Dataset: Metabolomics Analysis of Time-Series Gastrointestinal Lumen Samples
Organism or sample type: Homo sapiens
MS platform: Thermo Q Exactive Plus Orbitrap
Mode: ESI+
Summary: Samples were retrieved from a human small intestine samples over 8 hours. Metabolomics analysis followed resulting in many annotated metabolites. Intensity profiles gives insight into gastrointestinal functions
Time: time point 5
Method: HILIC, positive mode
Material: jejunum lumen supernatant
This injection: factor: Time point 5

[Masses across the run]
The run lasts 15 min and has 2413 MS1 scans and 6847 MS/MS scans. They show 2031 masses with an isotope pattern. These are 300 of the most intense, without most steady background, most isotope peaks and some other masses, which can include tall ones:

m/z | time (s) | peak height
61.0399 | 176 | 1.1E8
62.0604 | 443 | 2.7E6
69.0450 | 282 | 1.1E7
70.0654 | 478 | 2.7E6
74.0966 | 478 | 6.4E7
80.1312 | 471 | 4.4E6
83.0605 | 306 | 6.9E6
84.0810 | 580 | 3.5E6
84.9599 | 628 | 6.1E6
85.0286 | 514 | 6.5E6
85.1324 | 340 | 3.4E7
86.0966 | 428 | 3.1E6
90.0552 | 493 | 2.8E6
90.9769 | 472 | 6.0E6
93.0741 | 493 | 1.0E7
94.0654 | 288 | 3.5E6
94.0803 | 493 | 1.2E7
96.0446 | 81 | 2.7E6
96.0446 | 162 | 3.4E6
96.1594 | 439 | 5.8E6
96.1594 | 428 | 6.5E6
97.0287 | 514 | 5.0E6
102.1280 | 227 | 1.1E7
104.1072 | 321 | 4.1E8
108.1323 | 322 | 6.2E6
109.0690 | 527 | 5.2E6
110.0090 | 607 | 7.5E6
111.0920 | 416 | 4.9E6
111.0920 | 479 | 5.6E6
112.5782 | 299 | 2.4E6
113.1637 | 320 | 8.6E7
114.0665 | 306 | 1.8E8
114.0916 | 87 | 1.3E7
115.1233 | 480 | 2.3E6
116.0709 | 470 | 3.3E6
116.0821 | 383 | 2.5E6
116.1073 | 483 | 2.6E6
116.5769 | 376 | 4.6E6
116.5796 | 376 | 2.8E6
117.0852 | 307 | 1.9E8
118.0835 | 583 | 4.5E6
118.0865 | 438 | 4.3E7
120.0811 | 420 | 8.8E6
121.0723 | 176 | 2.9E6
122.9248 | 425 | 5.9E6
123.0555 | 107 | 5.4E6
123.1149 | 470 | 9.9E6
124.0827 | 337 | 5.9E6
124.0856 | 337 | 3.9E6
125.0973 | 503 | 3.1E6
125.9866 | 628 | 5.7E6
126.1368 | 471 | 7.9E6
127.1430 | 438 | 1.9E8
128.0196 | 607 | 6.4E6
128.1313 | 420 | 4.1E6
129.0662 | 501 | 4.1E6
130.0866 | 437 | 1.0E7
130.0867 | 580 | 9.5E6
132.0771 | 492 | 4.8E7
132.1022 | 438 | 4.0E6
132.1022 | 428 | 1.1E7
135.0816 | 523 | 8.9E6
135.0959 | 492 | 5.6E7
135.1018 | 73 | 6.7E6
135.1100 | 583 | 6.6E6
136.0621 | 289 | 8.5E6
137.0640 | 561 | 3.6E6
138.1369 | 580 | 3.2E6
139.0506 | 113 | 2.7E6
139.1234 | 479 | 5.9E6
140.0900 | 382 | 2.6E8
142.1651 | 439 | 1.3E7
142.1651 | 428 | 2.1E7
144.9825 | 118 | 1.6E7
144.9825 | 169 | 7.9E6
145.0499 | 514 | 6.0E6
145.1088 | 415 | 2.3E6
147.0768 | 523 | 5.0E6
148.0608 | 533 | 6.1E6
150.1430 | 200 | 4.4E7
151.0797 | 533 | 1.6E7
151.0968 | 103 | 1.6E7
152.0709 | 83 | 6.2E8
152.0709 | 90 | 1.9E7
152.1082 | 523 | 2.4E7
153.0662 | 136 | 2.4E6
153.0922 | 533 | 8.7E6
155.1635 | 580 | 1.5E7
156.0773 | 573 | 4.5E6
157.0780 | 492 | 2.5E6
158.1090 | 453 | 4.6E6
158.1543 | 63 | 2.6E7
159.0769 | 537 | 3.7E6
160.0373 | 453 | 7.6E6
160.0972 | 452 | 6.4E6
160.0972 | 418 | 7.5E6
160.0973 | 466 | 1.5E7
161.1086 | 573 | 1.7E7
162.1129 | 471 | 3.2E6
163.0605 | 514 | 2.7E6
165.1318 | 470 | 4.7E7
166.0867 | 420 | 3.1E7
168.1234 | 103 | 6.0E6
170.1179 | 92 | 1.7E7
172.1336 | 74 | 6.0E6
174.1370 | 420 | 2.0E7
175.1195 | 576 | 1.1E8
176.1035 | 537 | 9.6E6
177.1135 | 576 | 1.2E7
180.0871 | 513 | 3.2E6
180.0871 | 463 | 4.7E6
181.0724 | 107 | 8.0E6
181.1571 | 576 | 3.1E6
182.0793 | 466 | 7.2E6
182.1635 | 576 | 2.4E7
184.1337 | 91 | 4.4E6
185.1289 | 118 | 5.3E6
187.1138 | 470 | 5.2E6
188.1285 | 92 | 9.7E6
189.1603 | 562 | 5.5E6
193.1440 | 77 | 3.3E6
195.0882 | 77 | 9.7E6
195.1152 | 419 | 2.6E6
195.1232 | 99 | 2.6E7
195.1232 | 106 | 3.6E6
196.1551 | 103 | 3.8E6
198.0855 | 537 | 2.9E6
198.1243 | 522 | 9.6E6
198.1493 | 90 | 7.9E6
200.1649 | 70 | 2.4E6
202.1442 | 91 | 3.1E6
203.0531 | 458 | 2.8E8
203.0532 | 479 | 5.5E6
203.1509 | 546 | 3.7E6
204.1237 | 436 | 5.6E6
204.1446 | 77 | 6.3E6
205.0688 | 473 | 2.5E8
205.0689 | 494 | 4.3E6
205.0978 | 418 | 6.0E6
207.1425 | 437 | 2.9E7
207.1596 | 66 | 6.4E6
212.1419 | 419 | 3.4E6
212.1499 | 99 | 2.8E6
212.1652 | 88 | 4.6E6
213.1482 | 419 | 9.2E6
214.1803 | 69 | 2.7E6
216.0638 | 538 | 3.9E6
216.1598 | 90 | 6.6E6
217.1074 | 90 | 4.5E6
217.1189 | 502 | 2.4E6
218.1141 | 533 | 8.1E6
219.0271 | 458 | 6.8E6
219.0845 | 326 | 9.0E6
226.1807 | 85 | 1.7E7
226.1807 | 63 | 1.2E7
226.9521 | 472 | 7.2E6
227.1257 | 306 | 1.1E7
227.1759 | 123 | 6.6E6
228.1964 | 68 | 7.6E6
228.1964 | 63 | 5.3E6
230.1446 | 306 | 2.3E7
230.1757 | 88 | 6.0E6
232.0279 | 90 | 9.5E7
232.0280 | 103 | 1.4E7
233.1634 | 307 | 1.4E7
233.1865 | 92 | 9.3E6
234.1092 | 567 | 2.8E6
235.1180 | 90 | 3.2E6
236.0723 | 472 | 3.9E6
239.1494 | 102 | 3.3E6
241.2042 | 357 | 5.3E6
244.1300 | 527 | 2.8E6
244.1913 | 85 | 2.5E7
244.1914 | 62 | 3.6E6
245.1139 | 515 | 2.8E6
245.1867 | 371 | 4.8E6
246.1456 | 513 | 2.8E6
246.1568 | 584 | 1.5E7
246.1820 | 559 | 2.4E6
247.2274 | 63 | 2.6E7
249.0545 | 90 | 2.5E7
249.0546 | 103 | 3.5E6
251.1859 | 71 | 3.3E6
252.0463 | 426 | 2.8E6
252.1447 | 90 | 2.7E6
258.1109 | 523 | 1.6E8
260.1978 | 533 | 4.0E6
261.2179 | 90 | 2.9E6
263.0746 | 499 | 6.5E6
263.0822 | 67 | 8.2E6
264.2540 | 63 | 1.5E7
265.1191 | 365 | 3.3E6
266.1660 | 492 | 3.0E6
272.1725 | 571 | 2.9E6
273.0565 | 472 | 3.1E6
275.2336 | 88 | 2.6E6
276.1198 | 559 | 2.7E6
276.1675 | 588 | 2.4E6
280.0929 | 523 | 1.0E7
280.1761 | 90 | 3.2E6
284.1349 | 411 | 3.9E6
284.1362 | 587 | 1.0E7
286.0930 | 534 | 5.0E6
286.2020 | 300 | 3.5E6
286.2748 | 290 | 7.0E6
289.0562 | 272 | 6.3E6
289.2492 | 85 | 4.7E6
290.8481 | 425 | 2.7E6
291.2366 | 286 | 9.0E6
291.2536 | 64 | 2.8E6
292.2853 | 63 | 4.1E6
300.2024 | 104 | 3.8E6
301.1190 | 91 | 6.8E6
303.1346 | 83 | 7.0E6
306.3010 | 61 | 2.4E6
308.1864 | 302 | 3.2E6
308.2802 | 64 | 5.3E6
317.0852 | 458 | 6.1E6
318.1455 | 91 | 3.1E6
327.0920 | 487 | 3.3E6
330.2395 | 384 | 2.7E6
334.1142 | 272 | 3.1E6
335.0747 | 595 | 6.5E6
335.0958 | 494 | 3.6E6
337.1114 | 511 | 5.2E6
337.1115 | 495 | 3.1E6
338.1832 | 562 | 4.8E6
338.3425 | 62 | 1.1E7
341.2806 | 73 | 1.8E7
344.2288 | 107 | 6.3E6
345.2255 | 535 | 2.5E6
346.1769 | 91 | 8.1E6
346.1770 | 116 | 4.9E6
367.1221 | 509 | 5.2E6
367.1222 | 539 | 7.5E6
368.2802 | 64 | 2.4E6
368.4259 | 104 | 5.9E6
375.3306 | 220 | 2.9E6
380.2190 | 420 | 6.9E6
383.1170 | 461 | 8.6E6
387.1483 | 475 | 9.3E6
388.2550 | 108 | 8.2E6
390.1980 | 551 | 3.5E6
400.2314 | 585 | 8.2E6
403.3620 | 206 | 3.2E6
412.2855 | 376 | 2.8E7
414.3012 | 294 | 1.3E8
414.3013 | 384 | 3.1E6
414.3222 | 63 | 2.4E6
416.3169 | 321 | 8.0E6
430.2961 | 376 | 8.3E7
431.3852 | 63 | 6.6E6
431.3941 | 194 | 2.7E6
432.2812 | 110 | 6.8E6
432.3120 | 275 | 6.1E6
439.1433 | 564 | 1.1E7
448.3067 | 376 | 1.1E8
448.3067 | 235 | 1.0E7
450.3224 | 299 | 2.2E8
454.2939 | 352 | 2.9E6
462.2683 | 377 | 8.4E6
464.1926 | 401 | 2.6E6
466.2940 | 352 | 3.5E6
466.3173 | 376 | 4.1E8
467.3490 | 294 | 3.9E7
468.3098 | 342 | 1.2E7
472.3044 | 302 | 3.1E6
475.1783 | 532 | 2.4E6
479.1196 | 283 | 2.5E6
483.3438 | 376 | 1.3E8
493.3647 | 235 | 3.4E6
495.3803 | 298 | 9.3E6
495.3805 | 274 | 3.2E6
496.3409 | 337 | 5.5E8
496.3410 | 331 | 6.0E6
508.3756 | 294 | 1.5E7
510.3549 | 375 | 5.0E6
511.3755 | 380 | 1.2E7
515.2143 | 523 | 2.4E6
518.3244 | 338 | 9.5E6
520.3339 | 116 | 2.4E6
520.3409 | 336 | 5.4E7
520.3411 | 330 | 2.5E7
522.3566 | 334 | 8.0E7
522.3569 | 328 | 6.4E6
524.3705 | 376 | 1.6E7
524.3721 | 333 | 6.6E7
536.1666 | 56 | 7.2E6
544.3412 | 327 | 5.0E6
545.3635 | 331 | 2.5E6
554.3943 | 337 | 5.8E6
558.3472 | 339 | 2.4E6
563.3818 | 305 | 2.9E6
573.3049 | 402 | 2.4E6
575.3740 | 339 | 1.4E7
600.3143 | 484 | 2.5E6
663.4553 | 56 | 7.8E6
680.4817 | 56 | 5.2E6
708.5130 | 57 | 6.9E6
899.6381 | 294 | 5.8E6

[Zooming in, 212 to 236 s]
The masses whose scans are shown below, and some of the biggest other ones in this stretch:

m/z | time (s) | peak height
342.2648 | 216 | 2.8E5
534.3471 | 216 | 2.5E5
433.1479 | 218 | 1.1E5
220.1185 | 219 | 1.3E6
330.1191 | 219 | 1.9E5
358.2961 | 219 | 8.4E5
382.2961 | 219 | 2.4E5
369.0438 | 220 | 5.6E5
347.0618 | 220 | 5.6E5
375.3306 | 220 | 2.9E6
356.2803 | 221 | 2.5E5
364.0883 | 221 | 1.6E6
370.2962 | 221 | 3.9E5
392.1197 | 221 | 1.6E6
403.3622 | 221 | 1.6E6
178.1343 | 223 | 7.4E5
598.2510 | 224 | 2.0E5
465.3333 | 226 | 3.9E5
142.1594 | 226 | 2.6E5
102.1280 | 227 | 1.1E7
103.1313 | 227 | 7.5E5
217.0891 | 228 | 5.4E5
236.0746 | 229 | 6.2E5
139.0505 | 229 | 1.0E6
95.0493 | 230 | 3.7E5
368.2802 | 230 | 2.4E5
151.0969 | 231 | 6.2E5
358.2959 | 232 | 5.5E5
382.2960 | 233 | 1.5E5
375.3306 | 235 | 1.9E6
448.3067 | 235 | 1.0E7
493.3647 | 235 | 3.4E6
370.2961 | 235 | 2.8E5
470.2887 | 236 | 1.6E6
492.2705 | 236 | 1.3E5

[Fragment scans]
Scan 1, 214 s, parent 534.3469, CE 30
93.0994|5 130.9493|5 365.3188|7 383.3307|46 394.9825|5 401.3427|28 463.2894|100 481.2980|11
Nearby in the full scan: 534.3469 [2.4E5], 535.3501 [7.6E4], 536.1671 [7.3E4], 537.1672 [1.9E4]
C27H52NO7S+; most likely C27H48O7S as [M+NH4]+. No structure assigned. Estimated probability 0.96. Likely class: Steroids and steroid derivatives.
Peak assignments: 481.2980 = C27H45O5S+ loss of 2 H2O + NH3 | 463.2894 = C27H43O4S+

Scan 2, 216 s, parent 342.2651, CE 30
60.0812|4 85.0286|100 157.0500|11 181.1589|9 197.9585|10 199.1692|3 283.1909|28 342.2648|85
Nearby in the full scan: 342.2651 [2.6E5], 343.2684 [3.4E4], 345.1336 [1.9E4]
Lipid: CAR 12:1 (C19H35NO4, [M+H]+). Double-bond position and branching are not determined.
Peak assignments: 342.2648 = precursor | 283.1909 = C16H27O4+ loss of C3H9N | 181.1589 = C12H21O+ | 157.0500 = C7H9O4+ | 85.0286 = C4H5O2+

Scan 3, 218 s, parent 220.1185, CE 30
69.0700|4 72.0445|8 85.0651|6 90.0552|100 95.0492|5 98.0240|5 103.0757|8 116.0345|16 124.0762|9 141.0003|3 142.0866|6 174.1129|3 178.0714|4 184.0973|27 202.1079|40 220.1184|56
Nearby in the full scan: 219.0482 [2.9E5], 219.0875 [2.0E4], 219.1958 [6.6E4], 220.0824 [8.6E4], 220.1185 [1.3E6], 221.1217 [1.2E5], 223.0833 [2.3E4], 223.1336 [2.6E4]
[M+H]+ of pantothenic acid (C9H17NO5); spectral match. CC(C)(CO)C(O)C(=O)NCCC(=O)O. Class: Organic oxygen compounds / Organooxygen compounds.
Peak assignments: 220.1184 = precursor | 202.1079 = C9H16NO4+ loss of H2O | 184.0973 = C9H14NO3+ loss of 2 H2O | 174.1129 = C8H16NO3+ loss of CH2O2 | 142.0866 = C7H12NO2+ loss of C2H6O3 | 124.0762 = C7H10NO+ | 116.0345 = C4H6NO3+ (*C(=O)NCCC(=O)O) | 103.0757 = C5H11O2+ (*C(O)C(C)(C)CO) | 98.0240 = C4H4NO2+ | 95.0492 = C6H7O+ | 90.0552 = C3H8NO2+ | 85.0651 = C5H9O+ | 72.0445 = C3H6NO+ | 69.0700 = C5H9+

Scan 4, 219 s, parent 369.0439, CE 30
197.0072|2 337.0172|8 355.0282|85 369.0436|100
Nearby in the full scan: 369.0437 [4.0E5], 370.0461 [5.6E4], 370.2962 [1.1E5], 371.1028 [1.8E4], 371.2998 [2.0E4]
C13H14NaO11+; most likely C13H14O11 as [M+Na]+. No structure assigned. This ion alone may not settle the call. Estimated probability 0.74.
Peak assignments: 369.0436 = precursor | 355.0282 = C12H12NaO11+ loss of CH2 | 337.0172 = C12H10NaO10+ loss of CH4O

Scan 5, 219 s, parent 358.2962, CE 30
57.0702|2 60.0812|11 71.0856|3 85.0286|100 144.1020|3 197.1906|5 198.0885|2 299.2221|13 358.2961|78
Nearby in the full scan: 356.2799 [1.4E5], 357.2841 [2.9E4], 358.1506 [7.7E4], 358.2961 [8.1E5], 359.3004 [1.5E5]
Lipid: CAR 13:0 (C20H39NO4, [M+H]+). Branching and the place of the chain on the backbone are not determined.
Peak assignments: 358.2961 = precursor | 299.2221 = C17H31O4+ loss of C3H9N | 197.1906 = C13H25O+ | 85.0286 = C4H5O2+ | 60.0812 = C3H10N+

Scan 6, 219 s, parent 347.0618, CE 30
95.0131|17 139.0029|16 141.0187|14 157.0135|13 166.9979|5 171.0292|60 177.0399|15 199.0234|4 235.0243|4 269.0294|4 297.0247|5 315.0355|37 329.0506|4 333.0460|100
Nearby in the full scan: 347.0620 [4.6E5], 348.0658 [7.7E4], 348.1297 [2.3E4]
Elutes with scan 4, and the two masses fit one molecule, C13H14O11, as [M+Na]+ there and [M+H]+ here. That would make the ion C13H15O11+.
Peak assignments: 333.0460 = C12H13O11+ loss of CH2 | 329.0506 = C13H13O10+ loss of H2O | 315.0355 = C12H11O10+ loss of CH4O | 297.0247 = C12H9O9+ | 177.0399 = C6H9O6+ | 171.0292 = C7H7O5+ | 157.0135 = C6H5O5+ | 141.0187 = C6H5O4+ | 95.0131 = C5H3O2+

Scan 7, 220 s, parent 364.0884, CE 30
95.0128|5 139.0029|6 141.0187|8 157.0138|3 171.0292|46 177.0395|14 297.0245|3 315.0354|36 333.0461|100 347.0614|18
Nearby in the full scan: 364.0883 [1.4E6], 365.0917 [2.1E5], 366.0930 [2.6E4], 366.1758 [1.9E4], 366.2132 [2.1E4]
Elutes with scan 4, and together they fit one molecule, C13H14O11, as [M+Na]+ there and [M+NH4]+ here. The ion is then C13H18NO11+.
Peak assignments: 347.0614 = C13H15O11+ loss of NH3 | 333.0461 = C12H13O11+ loss of CH5N | 315.0354 = C12H11O10+ | 177.0395 = C6H9O6+ | 171.0292 = C7H7O5+ | 141.0187 = C6H5O4+ | 95.0128 = C5H3O2+

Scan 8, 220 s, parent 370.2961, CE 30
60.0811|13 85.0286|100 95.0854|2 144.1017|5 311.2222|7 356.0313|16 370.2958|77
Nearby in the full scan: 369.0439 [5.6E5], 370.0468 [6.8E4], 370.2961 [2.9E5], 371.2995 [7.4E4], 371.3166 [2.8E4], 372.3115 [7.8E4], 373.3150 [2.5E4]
Lipid: CAR 14:1 (C21H39NO4, [M+H]+).
Peak assignments: 370.2958 = precursor | 311.2222 = C18H31O4+ loss of C3H9N | 144.1017 = C7H14NO2+ | 85.0286 = C4H5O2+ | 60.0811 = C3H10N+

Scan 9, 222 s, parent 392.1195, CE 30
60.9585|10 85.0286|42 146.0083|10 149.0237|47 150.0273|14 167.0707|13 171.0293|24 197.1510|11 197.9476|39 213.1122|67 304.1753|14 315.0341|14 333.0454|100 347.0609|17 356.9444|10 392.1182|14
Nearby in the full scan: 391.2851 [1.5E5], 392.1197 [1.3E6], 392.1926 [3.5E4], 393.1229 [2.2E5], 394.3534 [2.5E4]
Ion formula probably C15H22NO11+. Estimated probability 0.74.
Peak assignments: 392.1182 = precursor | 347.0609 = C13H15O11+ loss of C2H7N | 333.0454 = C12H13O11+ loss of C3H9N | 213.1122 = C11H17O4+ | 171.0293 = C7H7O5+ | 167.0707 = C9H11O3+ | 149.0237 = C8H5O3+ | 85.0286 = C4H5O2+

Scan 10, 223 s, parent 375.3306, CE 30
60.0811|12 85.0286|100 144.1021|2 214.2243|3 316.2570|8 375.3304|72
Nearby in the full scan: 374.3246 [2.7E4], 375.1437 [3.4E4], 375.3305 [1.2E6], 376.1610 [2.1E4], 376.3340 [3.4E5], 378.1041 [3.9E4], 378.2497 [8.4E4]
Fragments with one fitting formula: 85.0286 C4H5O2+, 60.0811 C3H10N+.

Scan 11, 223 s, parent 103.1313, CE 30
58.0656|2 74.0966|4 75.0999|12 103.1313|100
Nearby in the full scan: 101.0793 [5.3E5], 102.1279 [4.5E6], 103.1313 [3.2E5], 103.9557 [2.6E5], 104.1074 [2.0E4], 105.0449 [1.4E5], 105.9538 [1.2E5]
The ion is C6H16N+. What was isolated is the M+1 isotope of that ion.

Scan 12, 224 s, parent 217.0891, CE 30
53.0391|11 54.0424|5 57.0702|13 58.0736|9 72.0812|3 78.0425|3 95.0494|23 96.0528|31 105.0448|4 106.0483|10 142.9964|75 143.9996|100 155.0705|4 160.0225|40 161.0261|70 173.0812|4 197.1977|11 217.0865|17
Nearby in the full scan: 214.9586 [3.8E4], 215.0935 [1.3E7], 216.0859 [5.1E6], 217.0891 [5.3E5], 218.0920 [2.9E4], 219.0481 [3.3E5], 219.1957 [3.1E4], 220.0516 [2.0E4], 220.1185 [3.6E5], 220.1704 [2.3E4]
Probably not a sample metabolite as such: magnesium adduct ion, MgC4H16N3O4Na+. Estimated probability 0.55.

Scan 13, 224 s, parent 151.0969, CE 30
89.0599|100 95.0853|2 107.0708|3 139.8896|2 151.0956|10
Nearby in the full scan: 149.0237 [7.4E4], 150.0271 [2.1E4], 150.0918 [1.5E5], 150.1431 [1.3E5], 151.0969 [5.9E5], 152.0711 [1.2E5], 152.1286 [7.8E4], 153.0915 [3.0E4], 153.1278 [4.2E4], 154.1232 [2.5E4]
C6H15O4+; most likely C6H14O4 as [M+H]+. No structure assigned. Estimated probability 0.90.
Structure candidates for C6H14O4 [M+H]+, most likely first: 41% Triethylene glycol, OCCOCCOCCO | 59% none of these
Peak assignments: 151.0956 = precursor | 89.0599 = C4H9O2+ loss of C2H6O2

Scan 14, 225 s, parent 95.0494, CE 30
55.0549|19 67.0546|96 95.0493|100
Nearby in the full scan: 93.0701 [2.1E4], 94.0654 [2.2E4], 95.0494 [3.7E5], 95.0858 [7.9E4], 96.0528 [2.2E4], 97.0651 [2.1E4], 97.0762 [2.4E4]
The ion is C6H7O+. A better scan would help confirm this. Estimated probability 0.95.
Peak assignments: 95.0493 = precursor | 67.0546 = C5H7+ loss of CO

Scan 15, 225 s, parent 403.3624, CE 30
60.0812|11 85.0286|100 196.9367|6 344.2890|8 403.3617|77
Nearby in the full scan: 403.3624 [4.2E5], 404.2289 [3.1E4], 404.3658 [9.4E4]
Fragments with one fitting formula: 85.0286 C4H5O2+, 60.0812 C3H10N+.

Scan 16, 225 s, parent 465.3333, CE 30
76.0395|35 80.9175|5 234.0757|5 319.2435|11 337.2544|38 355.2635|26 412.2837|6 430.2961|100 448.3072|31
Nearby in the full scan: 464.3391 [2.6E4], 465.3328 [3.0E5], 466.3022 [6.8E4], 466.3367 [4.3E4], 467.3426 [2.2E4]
C26H45N2O5+; most likely C26H41NO5 as [M+NH4]+. No structure assigned. Estimated probability 0.99.
Structure candidates for C26H41NO5 [M+NH4]+, most likely first: 49% 7-oxo-glycolithocholate, CC(CCC(=O)NCC(=O)O)C1CCC2C3C(=O)CC4CC(O)CCC4(C)C3CCC12C | 4% CC(CCC(=O)NCC(=O)O)C1CCC2C3CCC4CC(O)CCC4(C)C3CC(=O)C12C (in silico) | 47% none of these
Peak assignments: 448.3072 = C26H42NO5+ loss of NH3 | 430.2961 = C26H40NO4+ loss of H2O + NH3 | 355.2635 = C24H35O2+ | 337.2544 = C24H33O+ | 319.2435 = C24H31+ | 234.0757 = C12H12NO4+ | 76.0395 = C2H6NO2+

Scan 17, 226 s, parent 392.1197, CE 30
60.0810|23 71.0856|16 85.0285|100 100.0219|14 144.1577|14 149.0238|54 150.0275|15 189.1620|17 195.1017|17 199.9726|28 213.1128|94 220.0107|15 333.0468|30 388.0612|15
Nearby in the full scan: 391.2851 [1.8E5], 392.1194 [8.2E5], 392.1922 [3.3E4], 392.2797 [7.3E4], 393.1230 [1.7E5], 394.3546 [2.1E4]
Ion formula probably C15H22NO11+. A better scan would help confirm this. Estimated probability 0.72.
Peak assignments: 333.0468 = C12H13O11+ loss of C3H9N | 213.1128 = C11H17O4+ | 195.1017 = C11H15O3+ | 149.0238 = C8H5O3+ | 85.0285 = C4H5O2+ | 71.0856 = C5H11+

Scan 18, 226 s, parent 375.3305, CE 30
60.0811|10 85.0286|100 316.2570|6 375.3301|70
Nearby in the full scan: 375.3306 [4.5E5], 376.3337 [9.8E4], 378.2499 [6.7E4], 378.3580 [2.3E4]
Fragments with one fitting formula: 85.0286 C4H5O2+, 60.0811 C3H10N+.

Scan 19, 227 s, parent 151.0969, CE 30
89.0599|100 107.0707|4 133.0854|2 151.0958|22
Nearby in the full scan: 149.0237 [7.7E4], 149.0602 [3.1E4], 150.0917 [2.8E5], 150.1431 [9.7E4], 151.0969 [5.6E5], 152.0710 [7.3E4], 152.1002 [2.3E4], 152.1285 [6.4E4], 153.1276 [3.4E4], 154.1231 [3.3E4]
[M+H]+ of C6H14O4, probably Triethylene glycol, OCCOCCOCCO. Estimated probability 0.81. Likely class: Organooxygen compounds.
Structure candidates for C6H14O4 [M+H]+, most likely first: 81% Triethylene glycol, OCCOCCOCCO | 19% none of these
Peak assignments: 151.0958 = precursor | 107.0707 = C4H11O3+ loss of C2H4O | 89.0599 = C4H9O2+ (*CCOCCO)

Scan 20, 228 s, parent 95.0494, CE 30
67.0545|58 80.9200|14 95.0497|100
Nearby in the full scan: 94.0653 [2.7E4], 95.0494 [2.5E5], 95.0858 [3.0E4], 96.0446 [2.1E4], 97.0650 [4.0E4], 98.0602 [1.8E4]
The ion is C6H7O+. A better scan would help confirm this. Estimated probability 0.95.
Peak assignments: 95.0497 = precursor | 67.0545 = C5H7+ loss of CO

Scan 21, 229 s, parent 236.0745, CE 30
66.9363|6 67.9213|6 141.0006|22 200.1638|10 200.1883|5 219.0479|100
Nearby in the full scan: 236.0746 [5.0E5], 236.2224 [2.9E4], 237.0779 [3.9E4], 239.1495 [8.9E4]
[M+NH4]+ of C12H10O2S, probably Diphenylsulfone, O=S(=O)(c1ccccc1)c1ccccc1. Estimated probability 0.89. Likely class: Benzene and substituted derivatives. A better scan would help confirm this.
Structure candidates for C12H10O2S [M+NH4]+, most likely first: 89% Diphenylsulfone, O=S(=O)(c1ccccc1)c1ccccc1 | 11% none of these
Peak assignments: 219.0479 = C12H11O2S+ loss of NH3 | 141.0006 = C6H5O2S+ (*S(=O)(=O)c1ccccc1)

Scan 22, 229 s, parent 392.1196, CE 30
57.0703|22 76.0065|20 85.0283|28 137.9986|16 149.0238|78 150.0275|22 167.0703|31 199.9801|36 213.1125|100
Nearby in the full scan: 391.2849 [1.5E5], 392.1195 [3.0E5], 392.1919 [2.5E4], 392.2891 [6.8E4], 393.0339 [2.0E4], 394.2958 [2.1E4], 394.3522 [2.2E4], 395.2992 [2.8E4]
Ion formula probably C15H22NO11+. A better scan would help confirm this. Estimated probability 0.72.
Peak assignments: 213.1125 = C11H17O4+ | 167.0703 = C9H11O3+ | 149.0238 = C8H5O3+ | 85.0283 = C4H5O2+ | 57.0703 = C4H9+

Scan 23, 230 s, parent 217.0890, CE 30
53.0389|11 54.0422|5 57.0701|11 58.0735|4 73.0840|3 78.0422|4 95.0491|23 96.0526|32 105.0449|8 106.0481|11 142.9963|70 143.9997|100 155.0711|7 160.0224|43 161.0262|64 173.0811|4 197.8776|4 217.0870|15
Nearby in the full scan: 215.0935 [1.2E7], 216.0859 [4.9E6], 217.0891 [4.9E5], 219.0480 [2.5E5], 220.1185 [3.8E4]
Probably not a sample metabolite as such: magnesium adduct ion, MgC4H16N3O4Na+. Estimated probability 0.55.

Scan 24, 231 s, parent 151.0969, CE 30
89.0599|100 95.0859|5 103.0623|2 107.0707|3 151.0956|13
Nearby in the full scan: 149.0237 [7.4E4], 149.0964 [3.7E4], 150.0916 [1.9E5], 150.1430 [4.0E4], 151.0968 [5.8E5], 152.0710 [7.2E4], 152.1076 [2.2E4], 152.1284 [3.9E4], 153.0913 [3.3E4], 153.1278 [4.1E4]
C6H15O4+; most likely C6H14O4 as [M+H]+. No structure assigned. Estimated probability 0.89.
Structure candidates for C6H14O4 [M+H]+, most likely first: 41% Triethylene glycol, OCCOCCOCCO | 59% none of these
Peak assignments: 151.0956 = precursor | 89.0599 = C4H9O2+ loss of C2H6O2

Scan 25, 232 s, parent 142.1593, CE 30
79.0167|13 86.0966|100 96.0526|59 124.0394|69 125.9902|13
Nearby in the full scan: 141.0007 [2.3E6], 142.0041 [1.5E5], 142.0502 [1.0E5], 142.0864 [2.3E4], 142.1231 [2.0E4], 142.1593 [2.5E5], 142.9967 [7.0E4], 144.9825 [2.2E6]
The ion is C9H20N+. Much of the strong signal is not assigned to this ion. The spectrum may be mixed.

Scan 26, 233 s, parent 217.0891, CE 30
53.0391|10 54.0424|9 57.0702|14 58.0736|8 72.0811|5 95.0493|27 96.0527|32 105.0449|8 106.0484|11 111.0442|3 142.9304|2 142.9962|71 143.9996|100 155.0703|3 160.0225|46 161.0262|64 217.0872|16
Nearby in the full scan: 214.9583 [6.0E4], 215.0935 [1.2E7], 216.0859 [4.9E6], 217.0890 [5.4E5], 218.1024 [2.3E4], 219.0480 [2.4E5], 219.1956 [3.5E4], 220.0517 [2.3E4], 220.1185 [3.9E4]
Probably not a sample metabolite as such: magnesium adduct ion, MgC4H16N3O4Na+. Estimated probability 0.55.

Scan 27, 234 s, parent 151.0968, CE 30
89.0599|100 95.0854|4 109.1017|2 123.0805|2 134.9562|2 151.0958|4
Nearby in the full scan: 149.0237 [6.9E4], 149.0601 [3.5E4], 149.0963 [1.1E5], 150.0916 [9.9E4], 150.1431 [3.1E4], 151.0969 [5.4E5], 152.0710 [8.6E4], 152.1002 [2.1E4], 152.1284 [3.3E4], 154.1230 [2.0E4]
[M+H]+ of C6H14O4, probably Triethylene glycol, OCCOCCOCCO. Estimated probability 0.76. Likely class: Organooxygen compounds.
Structure candidates for C6H14O4 [M+H]+, most likely first: 76% Triethylene glycol, OCCOCCOCCO | 24% none of these
Peak assignments: 151.0958 = precursor | 89.0599 = C4H9O2+ (*CCOCCO)

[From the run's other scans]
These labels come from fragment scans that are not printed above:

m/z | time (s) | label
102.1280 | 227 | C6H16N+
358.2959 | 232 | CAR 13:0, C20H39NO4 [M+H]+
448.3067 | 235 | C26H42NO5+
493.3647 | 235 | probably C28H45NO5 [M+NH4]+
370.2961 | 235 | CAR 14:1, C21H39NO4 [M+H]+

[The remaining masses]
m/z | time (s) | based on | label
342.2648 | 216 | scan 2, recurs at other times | CAR 12:1, C19H35NO4 [M+H]+ (perhaps background, or a peak's tail)
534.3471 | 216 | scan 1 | probably C27H48O7S [M+NH4]+
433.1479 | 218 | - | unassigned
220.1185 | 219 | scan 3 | putatively pantothenic acid, C9H17NO5 [M+H]+
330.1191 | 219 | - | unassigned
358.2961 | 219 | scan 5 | CAR 13:0, C20H39NO4 [M+H]+
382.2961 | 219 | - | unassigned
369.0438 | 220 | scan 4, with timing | probably [M+Na]+ of the molecule that gives 364.0883 (C13H14O11)
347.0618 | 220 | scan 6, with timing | probably [M+H]+ of the molecule that gives 364.0883 (C13H14O11)
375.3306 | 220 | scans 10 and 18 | unassigned
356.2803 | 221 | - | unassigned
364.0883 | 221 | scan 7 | probably C13H14O11 [M+NH4]+
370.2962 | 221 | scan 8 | CAR 14:1, C21H39NO4 [M+H]+
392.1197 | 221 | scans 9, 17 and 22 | tentatively C15H22NO11+
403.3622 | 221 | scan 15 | unassigned
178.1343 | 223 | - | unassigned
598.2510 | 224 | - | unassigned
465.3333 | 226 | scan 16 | probably C26H41NO5 [M+NH4]+
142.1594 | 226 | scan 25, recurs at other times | probably C9H20N+ (the spectrum may be mixed) (perhaps background, or a peak's tail)
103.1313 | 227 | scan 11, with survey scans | probably an isotope peak of 102.1280
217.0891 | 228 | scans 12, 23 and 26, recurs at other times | probably a magnesium adduct ion (perhaps background, or a peak's tail)
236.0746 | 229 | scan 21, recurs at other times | likely Diphenylsulfone, C12H10O2S [M+NH4]+, usually a lab contaminant (perhaps background, or a peak's tail)
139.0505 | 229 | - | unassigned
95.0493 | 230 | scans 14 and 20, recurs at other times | probably C6H7O+ (perhaps background, or a peak's tail)
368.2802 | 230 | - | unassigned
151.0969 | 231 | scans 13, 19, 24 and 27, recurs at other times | likely Triethylene glycol, C6H14O4 [M+H]+, usually a lab contaminant (perhaps background, or a peak's tail)
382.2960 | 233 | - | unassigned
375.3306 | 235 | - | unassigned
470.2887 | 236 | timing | probably [M+Na]+ of the molecule that gives 448.3067 (C26H41NO5)
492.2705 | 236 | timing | probably [M+2Na-H]+ of the molecule that gives 448.3067 (C26H41NO5)

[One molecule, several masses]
- At 221 s, 3 masses probably come from one molecule, C13H14O11: 364.0883 [M+NH4]+, 347.0618 [M+H]+ and 369.0438 [M+Na]+.
- At 235 s, 3 masses probably come from one molecule, C26H41NO5: 448.3067 [M+H]+, 470.2887 [M+Na]+ and 492.2705 [M+2Na-H]+.